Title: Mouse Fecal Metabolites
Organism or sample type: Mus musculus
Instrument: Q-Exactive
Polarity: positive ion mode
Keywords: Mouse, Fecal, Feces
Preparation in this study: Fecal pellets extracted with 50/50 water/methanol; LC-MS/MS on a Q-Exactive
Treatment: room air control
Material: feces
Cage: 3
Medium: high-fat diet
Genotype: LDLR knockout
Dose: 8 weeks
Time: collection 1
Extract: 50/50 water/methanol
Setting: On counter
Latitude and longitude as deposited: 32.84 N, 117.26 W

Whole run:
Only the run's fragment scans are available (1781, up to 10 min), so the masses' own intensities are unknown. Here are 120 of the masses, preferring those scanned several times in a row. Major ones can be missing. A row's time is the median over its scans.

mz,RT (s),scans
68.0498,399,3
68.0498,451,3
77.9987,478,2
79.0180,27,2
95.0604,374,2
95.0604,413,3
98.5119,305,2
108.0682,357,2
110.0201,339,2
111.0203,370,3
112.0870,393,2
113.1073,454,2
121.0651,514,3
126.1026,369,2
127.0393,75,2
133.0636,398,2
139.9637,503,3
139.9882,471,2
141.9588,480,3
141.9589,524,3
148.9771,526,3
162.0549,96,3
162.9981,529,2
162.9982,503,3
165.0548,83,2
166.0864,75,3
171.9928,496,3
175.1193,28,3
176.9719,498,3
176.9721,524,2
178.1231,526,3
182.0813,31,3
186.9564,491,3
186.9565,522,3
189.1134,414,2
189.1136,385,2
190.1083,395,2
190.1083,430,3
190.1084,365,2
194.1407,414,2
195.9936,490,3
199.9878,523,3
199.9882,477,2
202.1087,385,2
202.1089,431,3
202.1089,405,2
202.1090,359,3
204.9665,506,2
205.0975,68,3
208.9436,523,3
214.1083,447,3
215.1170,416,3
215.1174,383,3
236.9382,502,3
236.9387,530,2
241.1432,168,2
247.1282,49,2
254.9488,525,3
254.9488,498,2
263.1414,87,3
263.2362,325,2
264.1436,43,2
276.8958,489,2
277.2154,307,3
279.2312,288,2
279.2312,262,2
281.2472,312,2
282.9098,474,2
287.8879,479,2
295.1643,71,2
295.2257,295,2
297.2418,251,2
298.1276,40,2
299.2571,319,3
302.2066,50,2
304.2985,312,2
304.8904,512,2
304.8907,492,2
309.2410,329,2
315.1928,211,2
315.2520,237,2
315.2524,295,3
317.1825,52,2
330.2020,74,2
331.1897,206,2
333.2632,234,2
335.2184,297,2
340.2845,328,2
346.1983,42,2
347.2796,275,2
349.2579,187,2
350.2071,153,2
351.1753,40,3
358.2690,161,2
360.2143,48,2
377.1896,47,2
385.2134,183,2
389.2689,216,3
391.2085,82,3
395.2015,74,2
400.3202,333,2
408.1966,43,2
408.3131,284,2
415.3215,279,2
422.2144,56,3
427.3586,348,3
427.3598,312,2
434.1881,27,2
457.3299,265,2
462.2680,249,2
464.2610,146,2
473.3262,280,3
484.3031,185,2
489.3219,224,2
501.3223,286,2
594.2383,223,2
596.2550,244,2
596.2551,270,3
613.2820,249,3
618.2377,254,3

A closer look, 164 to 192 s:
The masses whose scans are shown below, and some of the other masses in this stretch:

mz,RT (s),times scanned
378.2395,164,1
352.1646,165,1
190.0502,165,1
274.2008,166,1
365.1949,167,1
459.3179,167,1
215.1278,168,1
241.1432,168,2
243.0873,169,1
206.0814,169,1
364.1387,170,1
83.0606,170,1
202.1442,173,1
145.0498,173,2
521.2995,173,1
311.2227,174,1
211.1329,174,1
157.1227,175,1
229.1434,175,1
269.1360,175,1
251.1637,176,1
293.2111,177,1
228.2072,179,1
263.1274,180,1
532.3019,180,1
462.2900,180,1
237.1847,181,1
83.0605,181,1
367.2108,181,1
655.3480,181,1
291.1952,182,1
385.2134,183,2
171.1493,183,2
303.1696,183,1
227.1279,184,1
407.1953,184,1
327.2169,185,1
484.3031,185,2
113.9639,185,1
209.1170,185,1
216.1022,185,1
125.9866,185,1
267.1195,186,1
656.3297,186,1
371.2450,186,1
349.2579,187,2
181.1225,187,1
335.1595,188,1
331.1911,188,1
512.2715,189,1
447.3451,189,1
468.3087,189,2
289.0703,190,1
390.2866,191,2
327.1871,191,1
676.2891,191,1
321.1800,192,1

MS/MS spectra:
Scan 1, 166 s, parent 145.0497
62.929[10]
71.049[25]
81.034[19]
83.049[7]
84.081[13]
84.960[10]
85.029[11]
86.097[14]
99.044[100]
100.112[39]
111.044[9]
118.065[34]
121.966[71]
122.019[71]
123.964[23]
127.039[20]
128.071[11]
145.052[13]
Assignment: Neutral losses: H2O to 127.039, CH2O2 to 99.044, CH2O2 + H2O to 81.034, C2H2O3 to 71.049. Fragments with one fitting formula: 85.029 C4H5O2+. No confident formula. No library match.

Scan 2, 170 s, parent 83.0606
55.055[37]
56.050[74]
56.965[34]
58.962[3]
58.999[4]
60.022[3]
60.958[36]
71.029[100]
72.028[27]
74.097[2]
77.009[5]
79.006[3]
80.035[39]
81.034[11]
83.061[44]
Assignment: Composition C4H7N2+; not identified further. This scan alone may not settle the call. Some main peaks are unassigned, so the spectrum may be mixed.

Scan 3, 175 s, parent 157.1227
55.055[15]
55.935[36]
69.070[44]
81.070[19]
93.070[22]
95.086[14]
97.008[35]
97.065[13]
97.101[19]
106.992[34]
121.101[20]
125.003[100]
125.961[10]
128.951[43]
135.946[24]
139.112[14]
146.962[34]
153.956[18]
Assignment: C9H17O2+; most likely C9H16O2 as [M+H]+. No structure assigned. Some main peaks are unassigned, so the spectrum may be mixed.

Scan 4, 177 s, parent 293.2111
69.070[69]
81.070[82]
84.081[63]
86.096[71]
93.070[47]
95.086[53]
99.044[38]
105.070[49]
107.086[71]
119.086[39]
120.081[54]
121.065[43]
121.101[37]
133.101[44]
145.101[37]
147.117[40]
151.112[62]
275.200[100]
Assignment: Neutral losses: H2O to 275.200. Fragments with one fitting formula: 147.117 C11H15+, 145.101 C11H13+, 133.101 C10H13+, 121.101 C9H13+, 119.086 C9H11+, 107.086 C8H11+, 105.070 C8H9+, 95.086 C7H11+, 93.070 C7H9+, 86.096 C5H12N+, 84.081 C5H10N+, 81.070 C6H9+, 69.070 C5H9+. Often a marker: 86.096 (leucine or isoleucine immonium), 84.081 (lysine or pipecolate immonium); isomers are possible. No confident formula. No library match.

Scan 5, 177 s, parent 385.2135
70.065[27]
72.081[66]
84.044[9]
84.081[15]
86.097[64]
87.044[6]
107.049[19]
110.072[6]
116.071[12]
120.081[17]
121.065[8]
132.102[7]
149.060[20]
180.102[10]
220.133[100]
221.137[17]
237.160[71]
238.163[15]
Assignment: Best ion formula, uncertain: C22H29N2O4+. Estimated probability 0.81.
Annotated peaks:
237.160 C13H21N2O2+
220.133 C13H18NO2+
180.102 C10H14NO2+
149.060 C9H9O2+
132.102 C6H14NO2+
121.065 C8H9O+
120.081 C8H10N+
116.071 C5H10NO2+
107.049 C7H7O+
87.044 C4H7O2+
86.097 C5H12N+
84.081 C5H10N+
84.044 C4H6NO+
72.081 C4H10N+
70.065 C4H8N+

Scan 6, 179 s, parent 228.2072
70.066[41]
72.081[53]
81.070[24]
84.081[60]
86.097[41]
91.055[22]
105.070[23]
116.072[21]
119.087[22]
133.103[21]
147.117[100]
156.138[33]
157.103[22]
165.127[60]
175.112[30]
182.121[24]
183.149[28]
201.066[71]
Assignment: Best ion formula, uncertain: C12H26N3O+. The call may need more than this one scan. Estimated probability 0.80.
Annotated peaks:
183.149 C10H19N2O+ (loss of C2H7N)
156.138 C9H18NO+ (loss of C3H8N2)
105.070 C8H9+
91.055 C7H7+
86.097 C5H12N+
84.081 C5H10N+
81.070 C6H9+
72.081 C4H10N+
70.066 C4H8N+

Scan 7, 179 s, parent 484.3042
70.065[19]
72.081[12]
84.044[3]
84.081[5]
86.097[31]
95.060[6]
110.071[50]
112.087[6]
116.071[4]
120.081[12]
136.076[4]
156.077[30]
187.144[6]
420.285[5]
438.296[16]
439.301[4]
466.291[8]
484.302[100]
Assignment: Best ion formula, uncertain: C24H42N3O7+. This scan alone may not settle the call. Estimated probability 0.70.
Annotated peaks:
484.302 C24H42N3O7+ (precursor)
466.291 C24H40N3O6+ (loss of H2O)
438.296 C23H40N3O5+ (loss of CH2O2)
420.285 C23H38N3O4+ (loss of CH2O2 + H2O)
187.144 C9H19N2O2+
156.077 C6H10N3O2+
136.076 C8H10NO+
120.081 C8H10N+
116.071 C5H10NO2+
112.087 C5H10N3+
110.071 C5H8N3+
95.060 C5H7N2+
86.097 C5H12N+
84.081 C5H10N+
84.044 C4H6NO+
72.081 C4H10N+
70.065 C4H8N+

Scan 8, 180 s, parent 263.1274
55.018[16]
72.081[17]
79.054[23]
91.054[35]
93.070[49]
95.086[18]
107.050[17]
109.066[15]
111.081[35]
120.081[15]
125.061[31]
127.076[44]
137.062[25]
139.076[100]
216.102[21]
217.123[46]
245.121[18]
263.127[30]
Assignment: Neutral losses: CH2O2 to 217.123. Fragments with one fitting formula: 120.081 C8H10N+, 109.066 C7H9O+, 107.050 C7H7O+, 95.086 C7H11+, 93.070 C7H9+, 91.054 C7H7+, 79.054 C6H7+, 72.081 C4H10N+, 55.018 C3H3O+. Often a marker: 120.081 (phenylalanine immonium), 91.054 (benzyl or tropylium); isomers are possible. No confident formula. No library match.

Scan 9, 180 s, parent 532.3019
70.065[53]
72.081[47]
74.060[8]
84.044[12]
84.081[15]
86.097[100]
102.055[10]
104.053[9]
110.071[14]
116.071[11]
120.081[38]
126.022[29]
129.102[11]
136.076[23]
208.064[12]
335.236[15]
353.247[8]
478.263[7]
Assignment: Fragments with one fitting formula: 120.081 C8H10N+, 116.071 C5H10NO2+, 102.055 C4H8NO2+, 86.097 C5H12N+, 84.081 C5H10N+, 84.044 C4H6NO+, 74.060 C3H8NO+, 72.081 C4H10N+, 70.065 C4H8N+. Often a marker: 120.081 (phenylalanine immonium), 86.097 (leucine or isoleucine immonium), 84.081 (lysine or pipecolate immonium); isomers are possible. Candidate ion formulas, none certain: C28H42N3O7+, score 0.09. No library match.

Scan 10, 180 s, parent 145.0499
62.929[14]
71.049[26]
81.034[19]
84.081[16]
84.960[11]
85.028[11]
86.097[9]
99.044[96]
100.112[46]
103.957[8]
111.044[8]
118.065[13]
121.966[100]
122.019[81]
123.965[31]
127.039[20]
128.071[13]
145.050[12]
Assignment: Neutral losses: H2O to 127.039, CH2O2 to 99.044, CH2O2 + H2O to 81.034, C2H2O3 to 71.049. Fragments with one fitting formula: 85.028 C4H5O2+. No confident formula. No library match.

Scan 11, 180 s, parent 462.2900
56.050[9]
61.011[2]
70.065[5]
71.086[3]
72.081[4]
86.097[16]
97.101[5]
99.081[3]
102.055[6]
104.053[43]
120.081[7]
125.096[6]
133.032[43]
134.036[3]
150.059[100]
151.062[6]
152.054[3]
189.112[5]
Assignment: Best ion formula, uncertain: C23H44NO6S+. Estimated probability 0.72.
Annotated peaks:
189.112 C9H17O4+
150.059 C5H12NO2S+
133.032 C5H9O2S+
125.096 C8H13O+
120.081 C8H10N+
104.053 C4H10NS+
102.055 C4H8NO2+
97.101 C7H13+
86.097 C5H12N+
72.081 C4H10N+
70.065 C4H8N+
56.050 C3H6N+

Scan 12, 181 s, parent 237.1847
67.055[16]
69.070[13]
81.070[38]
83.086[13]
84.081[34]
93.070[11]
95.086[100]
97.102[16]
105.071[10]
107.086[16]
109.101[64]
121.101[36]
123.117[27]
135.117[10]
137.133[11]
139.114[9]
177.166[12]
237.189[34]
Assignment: Fragments with one fitting formula: 137.133 C10H17+, 135.117 C10H15+, 123.117 C9H15+, 121.101 C9H13+, 109.101 C8H13+, 107.086 C8H11+, 105.071 C8H9+, 97.102 C7H13+, 95.086 C7H11+, 93.070 C7H9+, 83.086 C6H11+, 81.070 C6H9+, 69.070 C5H9+, 67.055 C5H7+. No confident formula. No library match.

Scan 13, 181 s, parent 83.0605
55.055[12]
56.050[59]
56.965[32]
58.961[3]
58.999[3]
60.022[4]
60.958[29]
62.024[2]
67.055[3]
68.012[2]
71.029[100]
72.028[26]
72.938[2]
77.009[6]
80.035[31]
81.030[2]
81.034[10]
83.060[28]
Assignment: Composition C4H7N2+; not identified further. This scan alone may not settle the call. Some main peaks are unassigned, so the spectrum may be mixed.

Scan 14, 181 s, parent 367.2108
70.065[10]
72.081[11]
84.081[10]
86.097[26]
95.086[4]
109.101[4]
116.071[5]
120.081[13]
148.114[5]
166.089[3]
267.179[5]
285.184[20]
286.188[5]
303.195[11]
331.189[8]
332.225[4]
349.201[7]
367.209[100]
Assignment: Neutral losses: H2O to 349.201, 2 H2O to 331.189, CH2O2 + H2O to 303.195. Fragments with one fitting formula: 120.081 C8H10N+, 116.071 C5H10NO2+, 109.101 C8H13+, 95.086 C7H11+, 86.097 C5H12N+, 84.081 C5H10N+, 72.081 C4H10N+, 70.065 C4H8N+. Often a marker: 120.081 (phenylalanine immonium), 86.097 (leucine or isoleucine immonium), 84.081 (lysine or pipecolate immonium); isomers are possible. No confident formula. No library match.

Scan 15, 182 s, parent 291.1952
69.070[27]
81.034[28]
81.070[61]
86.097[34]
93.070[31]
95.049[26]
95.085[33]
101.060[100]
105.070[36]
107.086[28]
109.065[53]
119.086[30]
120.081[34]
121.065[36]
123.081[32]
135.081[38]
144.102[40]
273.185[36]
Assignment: Neutral losses: H2O to 273.185. Fragments with one fitting formula: 119.086 C9H11+, 107.086 C8H11+, 105.070 C8H9+, 95.085 C7H11+, 93.070 C7H9+, 86.097 C5H12N+, 81.070 C6H9+, 69.070 C5H9+. Often a marker: 86.097 (leucine or isoleucine immonium); isomers are possible. No confident formula. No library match.

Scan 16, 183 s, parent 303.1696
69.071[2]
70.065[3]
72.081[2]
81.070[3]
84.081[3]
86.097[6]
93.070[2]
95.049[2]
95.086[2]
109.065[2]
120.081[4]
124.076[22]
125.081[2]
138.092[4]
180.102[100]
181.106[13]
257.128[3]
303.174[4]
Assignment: Best ion formula, uncertain: C17H23N2O3+. Estimated probability 0.53.
Annotated peaks:
303.174 C17H23N2O3+ (precursor)
180.102 C10H14NO2+
124.076 C7H10NO+
86.097 C5H12N+

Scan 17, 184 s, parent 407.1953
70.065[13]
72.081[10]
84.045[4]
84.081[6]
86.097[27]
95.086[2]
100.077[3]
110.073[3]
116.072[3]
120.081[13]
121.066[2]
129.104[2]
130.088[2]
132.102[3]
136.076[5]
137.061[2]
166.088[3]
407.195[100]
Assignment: C22H28N2NaO4+; most likely C22H28N2O4 as [M+Na]+. No structure assigned. This ion alone may not settle the call. Estimated probability 0.74.
Annotated peaks:
407.195 C22H28N2NaO4+ (precursor)
136.076 C8H10NO+
132.102 C6H14NO2+
130.088 C6H12NO2+
120.081 C8H10N+
116.072 C5H10NO2+
100.077 C5H10NO+
95.086 C7H11+
86.097 C5H12N+
84.081 C5H10N+
84.045 C4H6NO+
72.081 C4H10N+
70.065 C4H8N+

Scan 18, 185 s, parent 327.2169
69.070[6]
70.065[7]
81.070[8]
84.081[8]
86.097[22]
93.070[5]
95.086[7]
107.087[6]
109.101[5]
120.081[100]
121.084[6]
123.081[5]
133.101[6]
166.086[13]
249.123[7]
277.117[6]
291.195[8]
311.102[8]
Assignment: Fragments with one fitting formula: 133.101 C10H13+, 120.081 C8H10N+, 107.087 C8H11+, 95.086 C7H11+, 93.070 C7H9+, 86.097 C5H12N+, 84.081 C5H10N+, 81.070 C6H9+, 70.065 C4H8N+, 69.070 C5H9+. Often a marker: 120.081 (phenylalanine immonium), 86.097 (leucine or isoleucine immonium); isomers are possible. No confident formula. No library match.

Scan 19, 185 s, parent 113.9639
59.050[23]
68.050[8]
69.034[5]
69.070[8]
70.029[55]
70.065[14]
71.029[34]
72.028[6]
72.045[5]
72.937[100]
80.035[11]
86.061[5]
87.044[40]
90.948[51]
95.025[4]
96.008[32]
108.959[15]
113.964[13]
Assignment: Probably not a sample metabolite as such: iron adduct ion, FeC2H4NO+. Estimated probability 0.97.

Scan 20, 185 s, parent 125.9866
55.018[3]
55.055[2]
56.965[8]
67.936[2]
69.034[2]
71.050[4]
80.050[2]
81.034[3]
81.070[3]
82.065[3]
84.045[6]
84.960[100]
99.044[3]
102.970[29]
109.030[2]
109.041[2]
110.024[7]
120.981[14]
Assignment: Probably not a sample metabolite as such: calcium adduct ion, CaC3H4NO2+. Estimated probability 0.65.

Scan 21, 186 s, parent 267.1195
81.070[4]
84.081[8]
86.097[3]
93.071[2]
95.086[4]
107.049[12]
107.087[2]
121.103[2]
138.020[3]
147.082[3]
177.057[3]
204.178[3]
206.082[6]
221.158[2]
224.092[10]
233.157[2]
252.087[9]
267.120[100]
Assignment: Fragments with one fitting formula: 107.087 C8H11+, 95.086 C7H11+, 93.071 C7H9+, 81.070 C6H9+. No confident formula. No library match.

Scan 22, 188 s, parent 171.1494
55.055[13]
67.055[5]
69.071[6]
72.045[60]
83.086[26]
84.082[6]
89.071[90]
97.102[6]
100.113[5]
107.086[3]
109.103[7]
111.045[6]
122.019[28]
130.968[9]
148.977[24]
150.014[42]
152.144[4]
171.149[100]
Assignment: Tentatively 3-Cyclohexyl-1,1-dimethylurea, CN(C)C(=O)NC1CCCCC1 (C9H18N2O, [M+H]+). Estimated probability 0.61.
Annotated peaks:
171.149 C9H19N2O+ (precursor)
109.103 C8H13+ (loss of CH6N2O)
100.113 C6H14N+ (loss of C3H5NO)
97.102 C7H13+ (loss of C2H6N2O)
89.071 C3H9N2O+ (loss of C6H10)
84.082 C5H10N+ (loss of C4H9NO)
83.086 C6H11+ (loss of C3H8N2O)
72.045 C3H6NO+ (loss of C6H13N)
69.071 C5H9+
67.055 C5H7+
55.055 C4H7+
Chance of each structure for C9H18N2O [M+H]+:
3-Cyclohexyl-1,1-dimethylurea, CN(C)C(=O)NC1CCCCC1: 61%
none of these: 39%

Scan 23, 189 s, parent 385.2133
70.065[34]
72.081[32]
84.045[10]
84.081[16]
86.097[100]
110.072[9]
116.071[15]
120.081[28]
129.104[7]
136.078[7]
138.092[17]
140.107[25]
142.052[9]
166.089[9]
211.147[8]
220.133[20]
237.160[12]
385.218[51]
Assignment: Appears at about the same time as scan 17, and the two masses fit one molecule, C22H28N2O4, as [M+Na]+ there and [M+H]+ here. Going by this scan only: Fragments with one fitting formula: 129.104 C6H13N2O+, 120.081 C8H10N+, 116.071 C5H10NO2+, 86.097 C5H12N+, 84.081 C5H10N+, 84.045 C4H6NO+, 72.081 C4H10N+, 70.065 C4H8N+. Often a marker: 120.081 (phenylalanine immonium), 86.097 (leucine or isoleucine immonium), 84.081 (lysine or pipecolate immonium); isomers are possible. Candidate ion formulas, none certain: C22H29N2O4+, score 0.23. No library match.

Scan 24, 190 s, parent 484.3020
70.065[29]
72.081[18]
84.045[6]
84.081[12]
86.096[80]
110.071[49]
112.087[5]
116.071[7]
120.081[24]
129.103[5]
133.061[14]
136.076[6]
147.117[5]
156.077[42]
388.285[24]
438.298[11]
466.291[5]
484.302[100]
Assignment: C24H42N3O7+; most likely C24H41N3O7 as [M+H]+. No structure assigned. This scan alone may not settle the call. Estimated probability 0.77.
Annotated peaks:
484.302 C24H42N3O7+ (precursor)
466.291 C24H40N3O6+ (loss of H2O)
438.298 C23H40N3O5+ (loss of CH2O2)
156.077 C6H10N3O2+
147.117 C11H15+
136.076 C8H10NO+
133.061 C4H9N2O3+
129.103 C6H13N2O+
120.081 C8H10N+
116.071 C5H10NO2+
112.087 C5H10N3+
110.071 C5H8N3+
86.096 C5H12N+
84.081 C5H10N+
84.045 C4H6NO+
72.081 C4H10N+
70.065 C4H8N+

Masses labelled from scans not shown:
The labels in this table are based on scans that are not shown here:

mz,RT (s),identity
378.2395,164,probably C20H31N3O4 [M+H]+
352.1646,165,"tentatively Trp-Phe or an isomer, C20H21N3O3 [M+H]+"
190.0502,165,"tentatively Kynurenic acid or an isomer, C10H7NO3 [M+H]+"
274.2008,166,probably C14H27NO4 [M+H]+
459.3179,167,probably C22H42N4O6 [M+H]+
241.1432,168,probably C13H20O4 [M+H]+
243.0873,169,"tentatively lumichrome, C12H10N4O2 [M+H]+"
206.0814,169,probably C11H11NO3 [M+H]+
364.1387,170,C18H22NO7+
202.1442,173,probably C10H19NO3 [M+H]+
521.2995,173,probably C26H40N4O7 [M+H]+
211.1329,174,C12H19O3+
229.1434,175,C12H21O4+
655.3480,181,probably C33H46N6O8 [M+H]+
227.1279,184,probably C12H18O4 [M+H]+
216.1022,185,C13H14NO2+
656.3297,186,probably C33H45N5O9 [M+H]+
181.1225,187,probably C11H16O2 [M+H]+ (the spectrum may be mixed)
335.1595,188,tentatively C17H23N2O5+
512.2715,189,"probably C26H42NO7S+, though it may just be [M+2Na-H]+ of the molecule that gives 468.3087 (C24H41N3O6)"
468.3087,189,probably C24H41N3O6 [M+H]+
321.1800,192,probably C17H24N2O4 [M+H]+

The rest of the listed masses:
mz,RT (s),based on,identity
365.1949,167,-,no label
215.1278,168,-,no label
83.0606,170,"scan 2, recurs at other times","probably C4H7N2+ (the spectrum may be mixed) (perhaps background, or a peak's tail)"
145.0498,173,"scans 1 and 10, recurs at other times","no label (perhaps background, or a peak's tail)"
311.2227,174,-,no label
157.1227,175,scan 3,probably C9H16O2 [M+H]+ (the spectrum may be mixed)
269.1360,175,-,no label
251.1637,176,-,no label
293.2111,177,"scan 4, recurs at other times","no label (perhaps background, or a peak's tail)"
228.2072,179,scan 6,tentatively C12H26N3O+
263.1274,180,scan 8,no label
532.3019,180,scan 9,no label
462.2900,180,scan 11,tentatively C23H44NO6S+
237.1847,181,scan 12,no label
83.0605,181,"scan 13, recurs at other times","probably C4H7N2+ (the spectrum may be mixed) (perhaps background, or a peak's tail)"
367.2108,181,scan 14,no label
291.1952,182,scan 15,no label
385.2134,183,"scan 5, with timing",probably [M+H]+ of the molecule that gives 407.1953 (C22H28N2O4)
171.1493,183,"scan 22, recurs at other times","tentatively 3-Cyclohexyl-1,1-dimethylurea, C9H18N2O [M+H]+ (perhaps background, or a peak's tail)"
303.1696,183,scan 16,tentatively C17H23N2O3+
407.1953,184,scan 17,probably C22H28N2O4 [M+Na]+
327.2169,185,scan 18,no label
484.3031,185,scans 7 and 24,probably C24H41N3O7 [M+H]+
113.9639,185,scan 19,probably an iron adduct ion
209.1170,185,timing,probably [M+H-H2O]+ of the molecule that gives 227.1279 (C12H18O4)
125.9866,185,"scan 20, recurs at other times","probably a calcium adduct ion (perhaps background, or a peak's tail)"
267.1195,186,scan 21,no label
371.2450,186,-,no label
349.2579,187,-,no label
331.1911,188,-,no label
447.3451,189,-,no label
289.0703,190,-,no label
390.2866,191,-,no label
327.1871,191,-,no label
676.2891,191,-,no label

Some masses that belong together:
- At 184 s, 2 masses probably come from one molecule, C12H18O4: 227.1279 [M+H]+ and 209.1170 [M+H-H2O]+.
- At 184 s, 2 masses probably come from one molecule, C22H28N2O4: 407.1953 [M+Na]+ and 385.2134 [M+H]+.